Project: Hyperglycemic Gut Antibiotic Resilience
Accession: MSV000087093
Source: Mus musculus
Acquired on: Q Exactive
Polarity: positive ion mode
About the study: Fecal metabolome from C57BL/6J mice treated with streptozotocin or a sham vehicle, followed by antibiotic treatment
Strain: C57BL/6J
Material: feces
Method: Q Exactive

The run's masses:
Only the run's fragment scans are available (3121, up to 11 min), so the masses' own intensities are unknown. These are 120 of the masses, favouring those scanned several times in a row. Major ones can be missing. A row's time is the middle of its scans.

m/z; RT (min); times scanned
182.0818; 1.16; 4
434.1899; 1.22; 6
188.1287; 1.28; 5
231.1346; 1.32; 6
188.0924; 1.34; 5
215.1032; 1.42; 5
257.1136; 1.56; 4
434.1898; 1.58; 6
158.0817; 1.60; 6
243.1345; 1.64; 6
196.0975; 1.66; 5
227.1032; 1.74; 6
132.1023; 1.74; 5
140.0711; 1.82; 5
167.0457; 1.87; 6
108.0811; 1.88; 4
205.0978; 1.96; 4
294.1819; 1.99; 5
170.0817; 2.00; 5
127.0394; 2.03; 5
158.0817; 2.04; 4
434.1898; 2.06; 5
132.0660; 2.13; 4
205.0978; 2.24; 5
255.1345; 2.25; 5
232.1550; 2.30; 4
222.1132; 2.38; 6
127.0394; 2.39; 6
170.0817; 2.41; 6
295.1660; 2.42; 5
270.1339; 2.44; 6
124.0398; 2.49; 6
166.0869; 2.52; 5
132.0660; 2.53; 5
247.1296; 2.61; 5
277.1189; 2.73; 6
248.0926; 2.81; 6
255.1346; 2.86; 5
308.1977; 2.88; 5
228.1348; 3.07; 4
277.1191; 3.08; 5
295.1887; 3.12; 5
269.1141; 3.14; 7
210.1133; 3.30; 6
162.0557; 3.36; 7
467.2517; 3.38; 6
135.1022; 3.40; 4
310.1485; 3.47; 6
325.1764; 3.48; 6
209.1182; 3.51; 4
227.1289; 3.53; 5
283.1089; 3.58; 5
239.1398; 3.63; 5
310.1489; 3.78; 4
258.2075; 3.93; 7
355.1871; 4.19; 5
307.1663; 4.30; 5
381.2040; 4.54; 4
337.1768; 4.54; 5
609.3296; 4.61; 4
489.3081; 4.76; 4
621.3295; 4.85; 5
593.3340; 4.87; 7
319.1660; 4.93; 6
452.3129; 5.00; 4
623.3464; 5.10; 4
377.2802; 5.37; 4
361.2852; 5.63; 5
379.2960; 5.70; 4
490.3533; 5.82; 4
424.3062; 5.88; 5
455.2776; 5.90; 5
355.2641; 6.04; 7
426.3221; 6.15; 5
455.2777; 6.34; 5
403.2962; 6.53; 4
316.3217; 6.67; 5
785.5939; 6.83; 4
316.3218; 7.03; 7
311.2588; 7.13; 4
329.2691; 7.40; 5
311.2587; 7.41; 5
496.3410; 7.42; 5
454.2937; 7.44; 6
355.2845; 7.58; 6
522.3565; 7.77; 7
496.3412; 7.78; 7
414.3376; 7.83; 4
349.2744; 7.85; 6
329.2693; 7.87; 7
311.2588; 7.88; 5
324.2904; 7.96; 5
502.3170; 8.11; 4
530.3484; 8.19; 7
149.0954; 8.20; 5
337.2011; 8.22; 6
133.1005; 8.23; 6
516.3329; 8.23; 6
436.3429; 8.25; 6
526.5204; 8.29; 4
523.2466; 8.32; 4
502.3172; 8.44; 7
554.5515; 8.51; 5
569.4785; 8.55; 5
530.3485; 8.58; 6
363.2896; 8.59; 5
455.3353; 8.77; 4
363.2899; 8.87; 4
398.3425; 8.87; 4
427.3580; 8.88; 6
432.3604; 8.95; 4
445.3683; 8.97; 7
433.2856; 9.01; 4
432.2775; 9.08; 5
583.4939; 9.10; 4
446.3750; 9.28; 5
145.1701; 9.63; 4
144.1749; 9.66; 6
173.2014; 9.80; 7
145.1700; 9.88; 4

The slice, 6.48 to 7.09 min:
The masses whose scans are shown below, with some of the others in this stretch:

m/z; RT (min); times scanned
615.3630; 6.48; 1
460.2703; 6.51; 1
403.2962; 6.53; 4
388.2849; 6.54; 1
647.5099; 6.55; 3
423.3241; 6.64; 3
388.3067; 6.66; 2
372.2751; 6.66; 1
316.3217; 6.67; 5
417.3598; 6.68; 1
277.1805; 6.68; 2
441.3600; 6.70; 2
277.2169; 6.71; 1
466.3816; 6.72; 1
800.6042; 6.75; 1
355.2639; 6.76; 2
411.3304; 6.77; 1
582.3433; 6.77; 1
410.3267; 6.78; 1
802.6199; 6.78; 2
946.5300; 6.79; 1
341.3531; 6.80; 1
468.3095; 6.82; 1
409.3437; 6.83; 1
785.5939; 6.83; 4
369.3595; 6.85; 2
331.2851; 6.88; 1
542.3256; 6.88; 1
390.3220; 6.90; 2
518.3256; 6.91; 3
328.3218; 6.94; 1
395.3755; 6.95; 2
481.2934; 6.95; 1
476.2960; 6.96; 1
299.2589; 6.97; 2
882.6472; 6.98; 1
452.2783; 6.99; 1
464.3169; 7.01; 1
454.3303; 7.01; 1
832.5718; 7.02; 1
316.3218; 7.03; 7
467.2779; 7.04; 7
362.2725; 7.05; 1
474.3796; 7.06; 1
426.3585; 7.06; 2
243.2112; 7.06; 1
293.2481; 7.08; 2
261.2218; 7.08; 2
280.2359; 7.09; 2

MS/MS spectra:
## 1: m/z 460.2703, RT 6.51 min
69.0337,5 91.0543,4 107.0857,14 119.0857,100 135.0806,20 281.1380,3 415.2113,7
Tentative composition C26H38NO6+. A better scan would help confirm this.
Peaks: 415.2113 C24H31O6+ loss of C2H7N; 135.0806 C9H11O+; 119.0857 C9H11+; 107.0857 C8H11+; 91.0543 C7H7+; 69.0337 C4H5O+

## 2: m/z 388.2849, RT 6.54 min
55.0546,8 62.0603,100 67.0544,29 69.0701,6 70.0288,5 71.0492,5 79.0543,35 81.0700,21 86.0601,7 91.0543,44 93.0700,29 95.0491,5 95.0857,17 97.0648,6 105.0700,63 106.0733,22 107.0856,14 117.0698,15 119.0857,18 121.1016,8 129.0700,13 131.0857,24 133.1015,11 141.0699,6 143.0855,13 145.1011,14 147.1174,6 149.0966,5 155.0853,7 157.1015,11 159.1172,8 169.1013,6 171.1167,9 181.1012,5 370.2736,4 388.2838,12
A weak lead: NAE 22:6;O, C24H37NO3, [M+H]+.
Peaks: 388.2838 C24H38NO3+ precursor; 370.2736 C24H36NO2+ loss of H2O; 181.1012 C14H13+; 171.1167 C13H15+; 169.1013 C13H13+; 159.1172 C12H15+; 157.1015 C12H13+; 155.0853 C12H11+; 149.0966 C10H13O+; 147.1174 C11H15+; 145.1011 C11H13+; 143.0855 C11H11+; 141.0699 C11H9+; 133.1015 C10H13+; 131.0857 C10H11+; 129.0700 C10H9+; 121.1016 C9H13+; 119.0857 C9H11+; 117.0698 C9H9+; 107.0856 C8H11+; 105.0700 C8H9+; 97.0648 C6H9O+; 95.0857 C7H11+; 95.0491 C6H7O+; 93.0700 C7H9+; 91.0543 C7H7+; 86.0601 C4H8NO+; 81.0700 C6H9+; 79.0543 C6H7+; 71.0492 C4H7O+; 70.0288 C3H4NO+; 69.0701 C5H9+; 67.0544 C5H7+; 62.0603 C2H8NO+; 55.0546 C4H7+

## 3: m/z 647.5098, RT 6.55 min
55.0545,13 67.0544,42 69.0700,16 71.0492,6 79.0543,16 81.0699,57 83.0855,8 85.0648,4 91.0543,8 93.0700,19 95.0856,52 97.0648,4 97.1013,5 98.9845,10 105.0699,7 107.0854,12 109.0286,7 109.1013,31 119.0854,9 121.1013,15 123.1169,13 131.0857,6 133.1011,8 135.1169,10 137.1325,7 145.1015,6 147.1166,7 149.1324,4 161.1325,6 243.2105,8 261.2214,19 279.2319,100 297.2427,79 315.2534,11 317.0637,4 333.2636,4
Tentative composition C36H71O9+. This ion alone may not settle the call.
Peaks: 333.2636 C18H37O5+; 315.2534 C18H35O4+; 297.2427 C18H33O3+; 279.2319 C18H31O2+; 261.2214 C18H29O+; 243.2105 C18H27+; 161.1325 C12H17+; 149.1324 C11H17+; 147.1166 C11H15+; 145.1015 C11H13+; 137.1325 C10H17+; 135.1169 C10H15+; 133.1011 C10H13+; 131.0857 C10H11+; 123.1169 C9H15+; 121.1013 C9H13+; 119.0854 C9H11+; 109.1013 C8H13+; 109.0286 C6H5O2+; 107.0854 C8H11+; 105.0699 C8H9+; 97.1013 C7H13+; 97.0648 C6H9O+; 95.0856 C7H11+; 93.0700 C7H9+; 91.0543 C7H7+; 83.0855 C6H11+; 81.0699 C6H9+; 79.0543 C6H7+; 71.0492 C4H7O+; 69.0700 C5H9+; 67.0544 C5H7+; 55.0545 C4H7+

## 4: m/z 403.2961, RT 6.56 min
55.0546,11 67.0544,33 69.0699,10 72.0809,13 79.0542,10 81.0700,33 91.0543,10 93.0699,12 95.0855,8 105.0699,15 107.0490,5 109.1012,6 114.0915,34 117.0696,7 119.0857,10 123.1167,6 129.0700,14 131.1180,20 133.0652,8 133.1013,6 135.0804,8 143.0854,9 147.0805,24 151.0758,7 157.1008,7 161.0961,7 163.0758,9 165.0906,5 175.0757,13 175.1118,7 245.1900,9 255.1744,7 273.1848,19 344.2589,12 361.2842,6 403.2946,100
Tentative composition C24H39N2O3+.
Peaks: 403.2946 C24H39N2O3+ precursor; 361.2842 C22H37N2O2+ loss of C2H2O; 344.2589 C22H34NO2+ loss of C2H5NO; 273.1848 C18H25O2+ loss of C6H14N2O; 255.1744 C18H23O+ loss of C6H16N2O2; 245.1900 C17H25O+ loss of C7H14N2O2; 175.1118 C12H15O+; 175.0757 C11H11O2+; 165.0906 C10H13O2+; 163.0758 C10H11O2+; 161.0961 C11H13O+; 157.1008 C12H13+; 151.0758 C9H11O2+; 147.0805 C10H11O+; 143.0854 C11H11+; 135.0804 C9H11O+; 133.1013 C10H13+; 133.0652 C9H9O+; 131.1180 C6H15N2O+; 129.0700 C10H9+; 123.1167 C9H15+; 119.0857 C9H11+; 117.0696 C9H9+; 114.0915 C6H12NO+; 109.1012 C8H13+; 107.0490 C7H7O+; 105.0699 C8H9+; 95.0855 C7H11+; 93.0699 C7H9+; 91.0543 C7H7+; 81.0700 C6H9+; 79.0542 C6H7+; 72.0809 C4H10N+; 69.0699 C5H9+; 67.0544 C5H7+; 55.0546 C4H7+

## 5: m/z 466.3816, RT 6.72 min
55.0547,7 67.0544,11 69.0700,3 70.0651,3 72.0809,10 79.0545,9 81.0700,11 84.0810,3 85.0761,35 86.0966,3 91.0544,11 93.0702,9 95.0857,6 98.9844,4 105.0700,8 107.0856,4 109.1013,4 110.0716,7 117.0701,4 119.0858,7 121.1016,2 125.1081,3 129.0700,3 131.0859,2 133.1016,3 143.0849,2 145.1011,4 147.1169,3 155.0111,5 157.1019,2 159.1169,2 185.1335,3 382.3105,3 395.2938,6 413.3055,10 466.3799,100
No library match. No confident formula. Fragments with one fitting formula: 159.1169 C12H15+, 157.1019 C12H13+, 147.1169 C11H15+, 145.1011 C11H13+, 133.1016 C10H13+, 131.0859 C10H11+, 129.0700 C10H9+, 125.1081 C7H13N2+, 121.1016 C9H13+, 119.0858 C9H11+, 117.0701 C9H9+, 110.0716 C5H8N3+, 109.1013 C8H13+, 107.0856 C8H11+, 105.0700 C8H9+, 95.0857 C7H11+, 93.0702 C7H9+, 91.0544 C7H7+, 86.0966 C5H12N+, 85.0761 C4H9N2+, 84.0810 C5H10N+, 81.0700 C6H9+, 79.0545 C6H7+, 72.0809 C4H10N+, 70.0651 C4H8N+, 69.0700 C5H9+, 67.0544 C5H7+, 55.0547 C4H7+. Commonly read as 110.0716 (histidine immonium), 91.0544 (benzyl or tropylium), though other structures fit.

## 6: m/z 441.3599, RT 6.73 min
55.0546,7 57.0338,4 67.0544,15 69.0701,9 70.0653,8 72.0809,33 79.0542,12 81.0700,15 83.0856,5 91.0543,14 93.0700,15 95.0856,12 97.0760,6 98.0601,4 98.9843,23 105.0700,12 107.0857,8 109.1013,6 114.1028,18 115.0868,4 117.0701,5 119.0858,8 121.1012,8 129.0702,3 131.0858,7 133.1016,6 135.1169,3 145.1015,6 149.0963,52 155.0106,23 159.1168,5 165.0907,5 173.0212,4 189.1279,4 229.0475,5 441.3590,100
Likely formula C27H44N4O ([M+H]+, ion C27H45N4O+).
Peaks: 441.3590 C27H45N4O+ precursor; 189.1279 C13H17O+; 165.0907 C8H11N3O+•; 159.1168 C12H15+; 149.0963 C10H13O+; 145.1015 C11H13+; 135.1169 C10H15+; 133.1016 C10H13+; 131.0858 C10H11+; 129.0702 C10H9+; 121.1012 C9H13+; 119.0858 C9H11+; 117.0701 C9H9+; 115.0868 C5H11N2O+; 114.1028 C5H12N3+; 109.1013 C8H13+; 107.0857 C8H11+; 105.0700 C8H9+; 98.0601 C5H8NO+; 97.0760 C5H9N2+; 95.0856 C7H11+; 93.0700 C7H9+; 91.0543 C7H7+; 83.0856 C6H11+; 81.0700 C6H9+; 79.0542 C6H7+; 72.0809 C4H10N+; 70.0653 C4H8N+; 69.0701 C5H9+; 67.0544 C5H7+; 57.0338 C3H5O+; 55.0546 C4H7+

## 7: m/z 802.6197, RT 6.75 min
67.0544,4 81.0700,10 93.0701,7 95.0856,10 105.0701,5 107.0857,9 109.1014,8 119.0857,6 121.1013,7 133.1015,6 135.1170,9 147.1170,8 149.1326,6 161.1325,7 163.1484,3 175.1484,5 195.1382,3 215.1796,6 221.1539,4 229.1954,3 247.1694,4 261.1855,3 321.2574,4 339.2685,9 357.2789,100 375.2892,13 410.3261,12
Tentative composition C48H84NO8+. This ion alone may not settle the call.
Peaks: 410.3261 C24H44NO4+; 375.2892 C24H39O3+; 357.2789 C24H37O2+; 339.2685 C24H35O+; 247.1694 C16H23O2+; 215.1796 C16H23+; 175.1484 C13H19+; 161.1325 C12H17+; 149.1326 C11H17+; 147.1170 C11H15+; 135.1170 C10H15+; 133.1015 C10H13+; 121.1013 C9H13+; 119.0857 C9H11+; 109.1014 C8H13+; 107.0857 C8H11+; 105.0701 C8H9+; 95.0856 C7H11+; 93.0701 C7H9+; 81.0700 C6H9+

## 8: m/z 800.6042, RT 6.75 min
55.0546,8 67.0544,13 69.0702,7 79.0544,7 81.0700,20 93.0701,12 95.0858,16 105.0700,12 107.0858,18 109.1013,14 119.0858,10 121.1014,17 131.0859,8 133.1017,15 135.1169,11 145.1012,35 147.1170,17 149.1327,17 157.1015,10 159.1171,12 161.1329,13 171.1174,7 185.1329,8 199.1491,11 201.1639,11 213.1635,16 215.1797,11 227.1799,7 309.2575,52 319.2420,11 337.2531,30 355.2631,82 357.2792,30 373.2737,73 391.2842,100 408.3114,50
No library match. No confident formula. Fragments with one fitting formula: 171.1174 C13H15+, 161.1329 C12H17+, 159.1171 C12H15+, 157.1015 C12H13+, 149.1327 C11H17+, 147.1170 C11H15+, 145.1012 C11H13+, 135.1169 C10H15+, 133.1017 C10H13+, 131.0859 C10H11+, 121.1014 C9H13+, 119.0858 C9H11+, 109.1013 C8H13+, 107.0858 C8H11+, 105.0700 C8H9+, 95.0858 C7H11+, 93.0701 C7H9+, 81.0700 C6H9+, 79.0544 C6H7+, 69.0702 C5H9+, 67.0544 C5H7+, 55.0546 C4H7+.

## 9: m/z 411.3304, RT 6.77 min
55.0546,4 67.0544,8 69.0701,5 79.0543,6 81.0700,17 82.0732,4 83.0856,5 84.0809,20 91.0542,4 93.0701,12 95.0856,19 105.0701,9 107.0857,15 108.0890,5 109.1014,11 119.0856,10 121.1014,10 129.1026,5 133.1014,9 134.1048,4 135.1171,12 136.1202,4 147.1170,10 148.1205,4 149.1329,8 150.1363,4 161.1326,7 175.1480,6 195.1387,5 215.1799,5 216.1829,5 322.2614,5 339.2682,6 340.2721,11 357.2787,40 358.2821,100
Composition C24H44NO4+; not identified further. Likely class: Steroids and steroid derivatives. What was isolated is the M+1 isotope of that ion.

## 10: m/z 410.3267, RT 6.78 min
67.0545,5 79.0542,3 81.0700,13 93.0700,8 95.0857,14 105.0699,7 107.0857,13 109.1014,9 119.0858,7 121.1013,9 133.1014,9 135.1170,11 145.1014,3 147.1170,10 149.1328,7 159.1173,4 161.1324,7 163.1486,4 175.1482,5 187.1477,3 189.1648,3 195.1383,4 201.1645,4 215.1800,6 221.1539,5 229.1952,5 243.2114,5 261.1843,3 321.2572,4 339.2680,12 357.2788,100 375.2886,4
Putatively ChenoDeoxyCholic acid (C24H40O4, [M+NH4]+): CC(CCC(=O)O)C1CCC2C3C(O)CC4CC(O)CCC4(C)C3CCC12C Ambiguous: Deoxycholic acid (CC(CCC(=O)O)C1CCC2C3CCC4CC(O)CCC4(C)C3CC(O)C12C) fits too. (Steroids and steroid derivatives).
Peaks: 375.2886 C24H39O3+ loss of H2O + NH3; 357.2788 C24H37O2+ loss of 2 H2O + NH3; 339.2680 C24H35O+; 321.2572 C24H33+; 221.1539 C14H21O2+ loss of C10H23NO2; 215.1800 C16H23+; 201.1645 C15H21+; 195.1383 C12H19O2+; 189.1648 C14H21+; 175.1482 C13H19+; 163.1486 C12H19+; 161.1324 C12H17+; 159.1173 C12H15+; 149.1328 C11H17+; 147.1170 C11H15+; 145.1014 C11H13+; 135.1170 C10H15+; 133.1014 C10H13+; 121.1013 C9H13+; 119.0858 C9H11+; 109.1014 C8H13+; 107.0857 C8H11+; 105.0699 C8H9+; 95.0857 C7H11+; 93.0700 C7H9+; 81.0700 C6H9+; 79.0542 C6H7+; 67.0545 C5H7+

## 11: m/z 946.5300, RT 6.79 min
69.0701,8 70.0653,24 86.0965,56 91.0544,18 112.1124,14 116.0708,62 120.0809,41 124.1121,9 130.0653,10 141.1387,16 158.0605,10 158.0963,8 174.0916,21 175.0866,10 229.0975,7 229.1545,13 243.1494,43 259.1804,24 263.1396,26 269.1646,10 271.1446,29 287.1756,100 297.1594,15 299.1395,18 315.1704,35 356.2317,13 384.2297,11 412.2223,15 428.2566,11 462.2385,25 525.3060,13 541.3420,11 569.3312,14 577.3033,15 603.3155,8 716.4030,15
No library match. No confident formula. Fragments with one fitting formula: 158.0963 C11H12N+, 141.1387 C8H17N2+, 130.0653 C9H8N+, 124.1121 C8H14N+, 120.0809 C8H10N+, 116.0708 C5H10NO2+, 112.1124 C7H14N+, 91.0544 C7H7+, 86.0965 C5H12N+, 70.0653 C4H8N+, 69.0701 C5H9+. Commonly read as 120.0809 (phenylalanine immonium), 91.0544 (benzyl or tropylium), 86.0965 (leucine or isoleucine immonium), though other structures fit.

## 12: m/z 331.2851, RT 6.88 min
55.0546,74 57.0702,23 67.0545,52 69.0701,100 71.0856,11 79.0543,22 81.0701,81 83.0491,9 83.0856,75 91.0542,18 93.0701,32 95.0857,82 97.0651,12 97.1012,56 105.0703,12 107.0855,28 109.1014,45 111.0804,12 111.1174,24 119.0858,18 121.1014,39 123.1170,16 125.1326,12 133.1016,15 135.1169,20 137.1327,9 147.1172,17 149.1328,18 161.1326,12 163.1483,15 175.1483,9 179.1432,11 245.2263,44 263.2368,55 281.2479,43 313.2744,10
Likely formula C19H38O4 ([M+H]+, ion C19H39O4+). Likely class: Fatty Acyls.
Chance of each structure for C19H38O4 [M+H]+: methyl 9,18-dihydroxyoctadecanoate, COC(=O)CCCCCCCC(O)CCCCCCCCCO 0.18; methyl 10,18-dihydroxyoctadecanoate, COC(=O)CCCCCCCCC(O)CCCCCCCCO 0.16; methyl 9,10-dihydroxyoctadecanoate, CCCCCCCCC(O)C(O)CCCCCCCC(=O)OC 0.04; other 0.62
Peaks: 313.2744 C19H37O3+ loss of H2O; 281.2479 C18H33O2+; 263.2368 C18H31O+; 245.2263 C18H29+; 179.1432 C12H19O+; 175.1483 C13H19+; 163.1483 C12H19+; 161.1326 C12H17+; 149.1328 C11H17+; 147.1172 C11H15+; 137.1327 C10H17+; 135.1169 C10H15+; 133.1016 C10H13+; 125.1326 C9H17+; 123.1170 C9H15+; 121.1014 C9H13+; 119.0858 C9H11+; 111.1174 C8H15+; 111.0804 C7H11O+; 109.1014 C8H13+; 107.0855 C8H11+; 105.0703 C8H9+; 97.1012 C7H13+; 97.0651 C6H9O+; 95.0857 C7H11+; 93.0701 C7H9+; 91.0542 C7H7+; 83.0856 C6H11+; 83.0491 C5H7O+; 81.0701 C6H9+; 79.0543 C6H7+; 71.0856 C5H11+; 69.0701 C5H9+; 67.0545 C5H7+; 57.0702 C4H9+; 55.0546 C4H7+

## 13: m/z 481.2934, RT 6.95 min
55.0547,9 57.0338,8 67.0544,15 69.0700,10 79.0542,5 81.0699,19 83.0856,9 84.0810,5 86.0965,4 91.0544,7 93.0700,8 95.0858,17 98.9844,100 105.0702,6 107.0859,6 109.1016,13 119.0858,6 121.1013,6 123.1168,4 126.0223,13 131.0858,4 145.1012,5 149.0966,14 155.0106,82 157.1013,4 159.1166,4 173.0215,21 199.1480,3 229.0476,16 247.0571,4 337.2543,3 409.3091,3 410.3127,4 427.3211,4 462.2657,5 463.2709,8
A weak lead: LPG O-17:2, C23H45O8P, [M+H]+.
Peaks: 247.0571 C6H16O8P+; 229.0476 C6H14O7P+; 173.0215 C3H10O6P+; 159.1166 C12H15+; 157.1013 C12H13+; 155.0106 C3H8O5P+; 149.0966 C10H13O+; 145.1012 C11H13+; 131.0858 C10H11+; 123.1168 C9H15+; 121.1013 C9H13+; 119.0858 C9H11+; 109.1016 C8H13+; 107.0859 C8H11+; 105.0702 C8H9+; 98.9844 H4O4P+; 95.0858 C7H11+; 93.0700 C7H9+; 91.0544 C7H7+; 83.0856 C6H11+; 81.0699 C6H9+; 79.0542 C6H7+; 69.0700 C5H9+; 67.0544 C5H7+; 57.0338 C3H5O+; 55.0547 C4H7+

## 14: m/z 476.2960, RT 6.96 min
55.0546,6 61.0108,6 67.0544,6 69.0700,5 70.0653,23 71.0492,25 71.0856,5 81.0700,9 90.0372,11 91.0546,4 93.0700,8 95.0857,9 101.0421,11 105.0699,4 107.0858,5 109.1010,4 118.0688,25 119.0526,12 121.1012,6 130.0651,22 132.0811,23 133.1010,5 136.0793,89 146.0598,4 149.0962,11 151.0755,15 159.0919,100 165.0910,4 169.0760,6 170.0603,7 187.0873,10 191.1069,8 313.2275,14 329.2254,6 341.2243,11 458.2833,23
Likely formula C26H41N3O3S ([M+H]+, ion C26H42N3O3S+). Likely class: Carboxylic acids and derivatives.
Chance of each structure for C26H41N3O3S [M+H]+: CCCCCCCCCC(=O)NC(Cc1c[nH]c2ccccc12)C(=O)NC(CO)CCSC (in silico) 0.18; other 0.82
Peaks: 458.2833 C26H40N3O2S+ loss of H2O; 341.2243 C21H29N2O2+ loss of C5H13NOS; 329.2254 C17H33N2O2S+ loss of C9H9NO; 313.2275 C20H29N2O+ loss of C6H13NO2S; 191.1069 C12H15O2+; 187.0873 C11H11N2O+; 169.0760 C11H9N2+; 165.0910 C10H13O2+; 159.0919 C10H11N2+; 151.0755 C9H11O2+; 149.0962 C10H13O+; 136.0793 C5H14NOS+; 133.1010 C10H13+; 132.0811 C9H10N+; 130.0651 C9H8N+; 121.1012 C9H13+; 119.0526 C5H11OS+; 118.0688 C5H12NS+; 109.1010 C8H13+; 107.0858 C8H11+; 105.0699 C8H9+; 101.0421 C5H9S+; 95.0857 C7H11+; 93.0700 C7H9+; 91.0546 C7H7+; 90.0372 C3H8NS+; 81.0700 C6H9+; 71.0856 C5H11+; 71.0492 C4H7O+; 70.0653 C4H8N+; 69.0700 C5H9+; 67.0544 C5H7+; 61.0108 C2H5S+; 55.0546 C4H7+

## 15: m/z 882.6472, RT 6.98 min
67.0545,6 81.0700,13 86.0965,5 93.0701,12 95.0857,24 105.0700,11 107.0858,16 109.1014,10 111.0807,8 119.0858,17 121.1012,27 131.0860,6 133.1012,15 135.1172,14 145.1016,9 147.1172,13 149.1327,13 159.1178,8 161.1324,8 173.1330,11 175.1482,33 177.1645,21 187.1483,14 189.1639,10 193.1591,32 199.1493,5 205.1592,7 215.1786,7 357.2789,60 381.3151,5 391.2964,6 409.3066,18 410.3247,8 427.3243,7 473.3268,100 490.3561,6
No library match. No confident formula. Fragments with one fitting formula: 173.1330 C13H17+, 161.1324 C12H17+, 149.1327 C11H17+, 147.1172 C11H15+, 145.1016 C11H13+, 135.1172 C10H15+, 133.1012 C10H13+, 131.0860 C10H11+, 121.1012 C9H13+, 119.0858 C9H11+, 111.0807 C7H11O+, 109.1014 C8H13+, 107.0858 C8H11+, 105.0700 C8H9+, 95.0857 C7H11+, 93.0701 C7H9+, 86.0965 C5H12N+, 81.0700 C6H9+, 67.0545 C5H7+.

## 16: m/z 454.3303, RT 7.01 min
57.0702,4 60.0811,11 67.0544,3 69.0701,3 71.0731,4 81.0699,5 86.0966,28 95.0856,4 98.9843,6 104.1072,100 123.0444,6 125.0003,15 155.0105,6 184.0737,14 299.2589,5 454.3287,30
Probably LPC O-14:0, C22H48NO6P, as [M+H]+.
Peaks: 454.3287 C22H49NO6P+ precursor; 299.2589 C18H35O3+; 184.0737 C5H15NO4P+; 155.0105 C3H8O5P+; 125.0003 C2H6O4P+; 123.0444 C7H7O2+; 104.1072 C5H14NO+; 98.9843 H4O4P+; 95.0856 C7H11+; 86.0966 C5H12N+; 81.0699 C6H9+; 60.0811 C3H10N+; 57.0702 C4H9+

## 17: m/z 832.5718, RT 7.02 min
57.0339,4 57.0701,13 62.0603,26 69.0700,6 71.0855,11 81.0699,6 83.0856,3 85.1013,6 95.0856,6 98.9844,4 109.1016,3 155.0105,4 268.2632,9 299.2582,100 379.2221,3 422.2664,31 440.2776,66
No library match. No confident formula. Fragments with one fitting formula: 95.0856 C7H11+, 85.1013 C6H13+, 81.0699 C6H9+, 71.0855 C5H11+, 69.0700 C5H9+, 62.0603 C2H8NO+, 57.0701 C4H9+.

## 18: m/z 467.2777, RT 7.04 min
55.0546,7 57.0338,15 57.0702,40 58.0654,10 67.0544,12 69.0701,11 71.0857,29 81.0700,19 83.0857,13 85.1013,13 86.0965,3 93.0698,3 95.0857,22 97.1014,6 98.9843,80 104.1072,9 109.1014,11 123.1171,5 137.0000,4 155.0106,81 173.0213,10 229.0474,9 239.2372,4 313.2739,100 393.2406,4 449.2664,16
Tentative composition C22H44O8P+.
Peaks: 449.2664 C22H42O7P+ loss of H2O; 313.2739 C19H37O3+ loss of C3H7O5P; 239.2372 C16H31O+; 229.0474 C6H14O7P+; 173.0213 C3H10O6P+; 155.0106 C3H8O5P+; 123.1171 C9H15+; 109.1014 C8H13+; 98.9843 H4O4P+; 97.1014 C7H13+; 95.0857 C7H11+; 85.1013 C6H13+; 83.0857 C6H11+; 81.0700 C6H9+; 71.0857 C5H11+; 69.0701 C5H9+; 67.0544 C5H7+; 57.0702 C4H9+; 57.0338 C3H5O+; 55.0546 C4H7+

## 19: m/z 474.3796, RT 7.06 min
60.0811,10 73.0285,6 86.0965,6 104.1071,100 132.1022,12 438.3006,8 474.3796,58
Tentative composition C26H52NO6+.
Peaks: 474.3796 C26H52NO6+ precursor; 132.1022 C6H14NO2+; 104.1071 C5H14NO+; 86.0965 C5H12N+; 73.0285 C3H5O2+; 60.0811 C3H10N+

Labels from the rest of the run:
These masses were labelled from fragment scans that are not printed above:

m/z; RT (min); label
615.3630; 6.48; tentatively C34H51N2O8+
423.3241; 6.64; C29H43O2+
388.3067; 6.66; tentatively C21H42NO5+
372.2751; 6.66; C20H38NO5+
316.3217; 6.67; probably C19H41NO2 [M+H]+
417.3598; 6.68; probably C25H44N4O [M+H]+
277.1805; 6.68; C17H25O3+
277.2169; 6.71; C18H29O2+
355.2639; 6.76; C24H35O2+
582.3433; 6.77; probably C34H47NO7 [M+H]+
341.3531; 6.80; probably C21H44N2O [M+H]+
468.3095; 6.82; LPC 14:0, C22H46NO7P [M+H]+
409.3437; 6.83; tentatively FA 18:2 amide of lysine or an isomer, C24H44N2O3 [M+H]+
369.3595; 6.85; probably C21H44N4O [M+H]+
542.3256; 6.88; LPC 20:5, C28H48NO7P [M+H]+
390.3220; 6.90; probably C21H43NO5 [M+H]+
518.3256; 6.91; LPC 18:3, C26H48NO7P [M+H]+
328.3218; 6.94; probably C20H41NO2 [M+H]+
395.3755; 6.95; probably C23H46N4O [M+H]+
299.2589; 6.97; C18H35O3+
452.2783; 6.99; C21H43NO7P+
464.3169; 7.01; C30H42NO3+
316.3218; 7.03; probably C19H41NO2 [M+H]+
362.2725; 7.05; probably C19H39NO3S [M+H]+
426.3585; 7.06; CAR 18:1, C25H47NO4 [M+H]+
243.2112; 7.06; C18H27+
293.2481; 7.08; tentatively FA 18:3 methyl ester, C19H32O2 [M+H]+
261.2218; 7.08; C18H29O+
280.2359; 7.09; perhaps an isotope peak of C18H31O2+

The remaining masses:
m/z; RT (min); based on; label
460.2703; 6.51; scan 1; tentatively C26H38NO6+
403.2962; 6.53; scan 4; tentatively C24H39N2O3+
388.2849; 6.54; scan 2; tentatively NAE 22:6;O, C24H37NO3 [M+H]+
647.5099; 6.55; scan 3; tentatively C36H71O9+
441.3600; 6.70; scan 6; probably C27H44N4O [M+H]+
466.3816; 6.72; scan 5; no label
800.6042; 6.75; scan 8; no label
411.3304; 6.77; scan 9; perhaps an isotope peak of C24H44NO4+
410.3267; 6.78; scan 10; putatively ChenoDeoxyCholic acid or an isomer, C24H40O4 [M+NH4]+
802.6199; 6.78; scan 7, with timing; probably [2M+NH4]+ of the molecule that gives 410.3267 (putatively ChenoDeoxyCholic acid or an isomer)
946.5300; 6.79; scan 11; no label
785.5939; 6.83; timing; probably [2M+H]+ of the molecule that gives 410.3267 (putatively ChenoDeoxyCholic acid or an isomer)
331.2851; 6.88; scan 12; probably C19H38O4 [M+H]+
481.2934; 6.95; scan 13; tentatively LPG O-17:2, C23H45O8P [M+H]+
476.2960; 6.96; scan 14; probably C26H41N3O3S [M+H]+
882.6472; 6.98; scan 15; no label
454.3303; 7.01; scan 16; likely LPC O-14:0, C22H48NO6P [M+H]+
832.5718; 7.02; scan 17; no label
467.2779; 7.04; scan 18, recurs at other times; tentatively C22H44O8P+ (perhaps background, or a peak's tail)
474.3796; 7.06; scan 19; tentatively C26H52NO6+

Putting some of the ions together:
- At 6.78 min, 3 masses probably come from one molecule, putatively ChenoDeoxyCholic acid or an isomer (C24H40O4): 410.3267 [M+NH4]+, 785.5939 [2M+H]+ and 802.6199 [2M+NH4]+.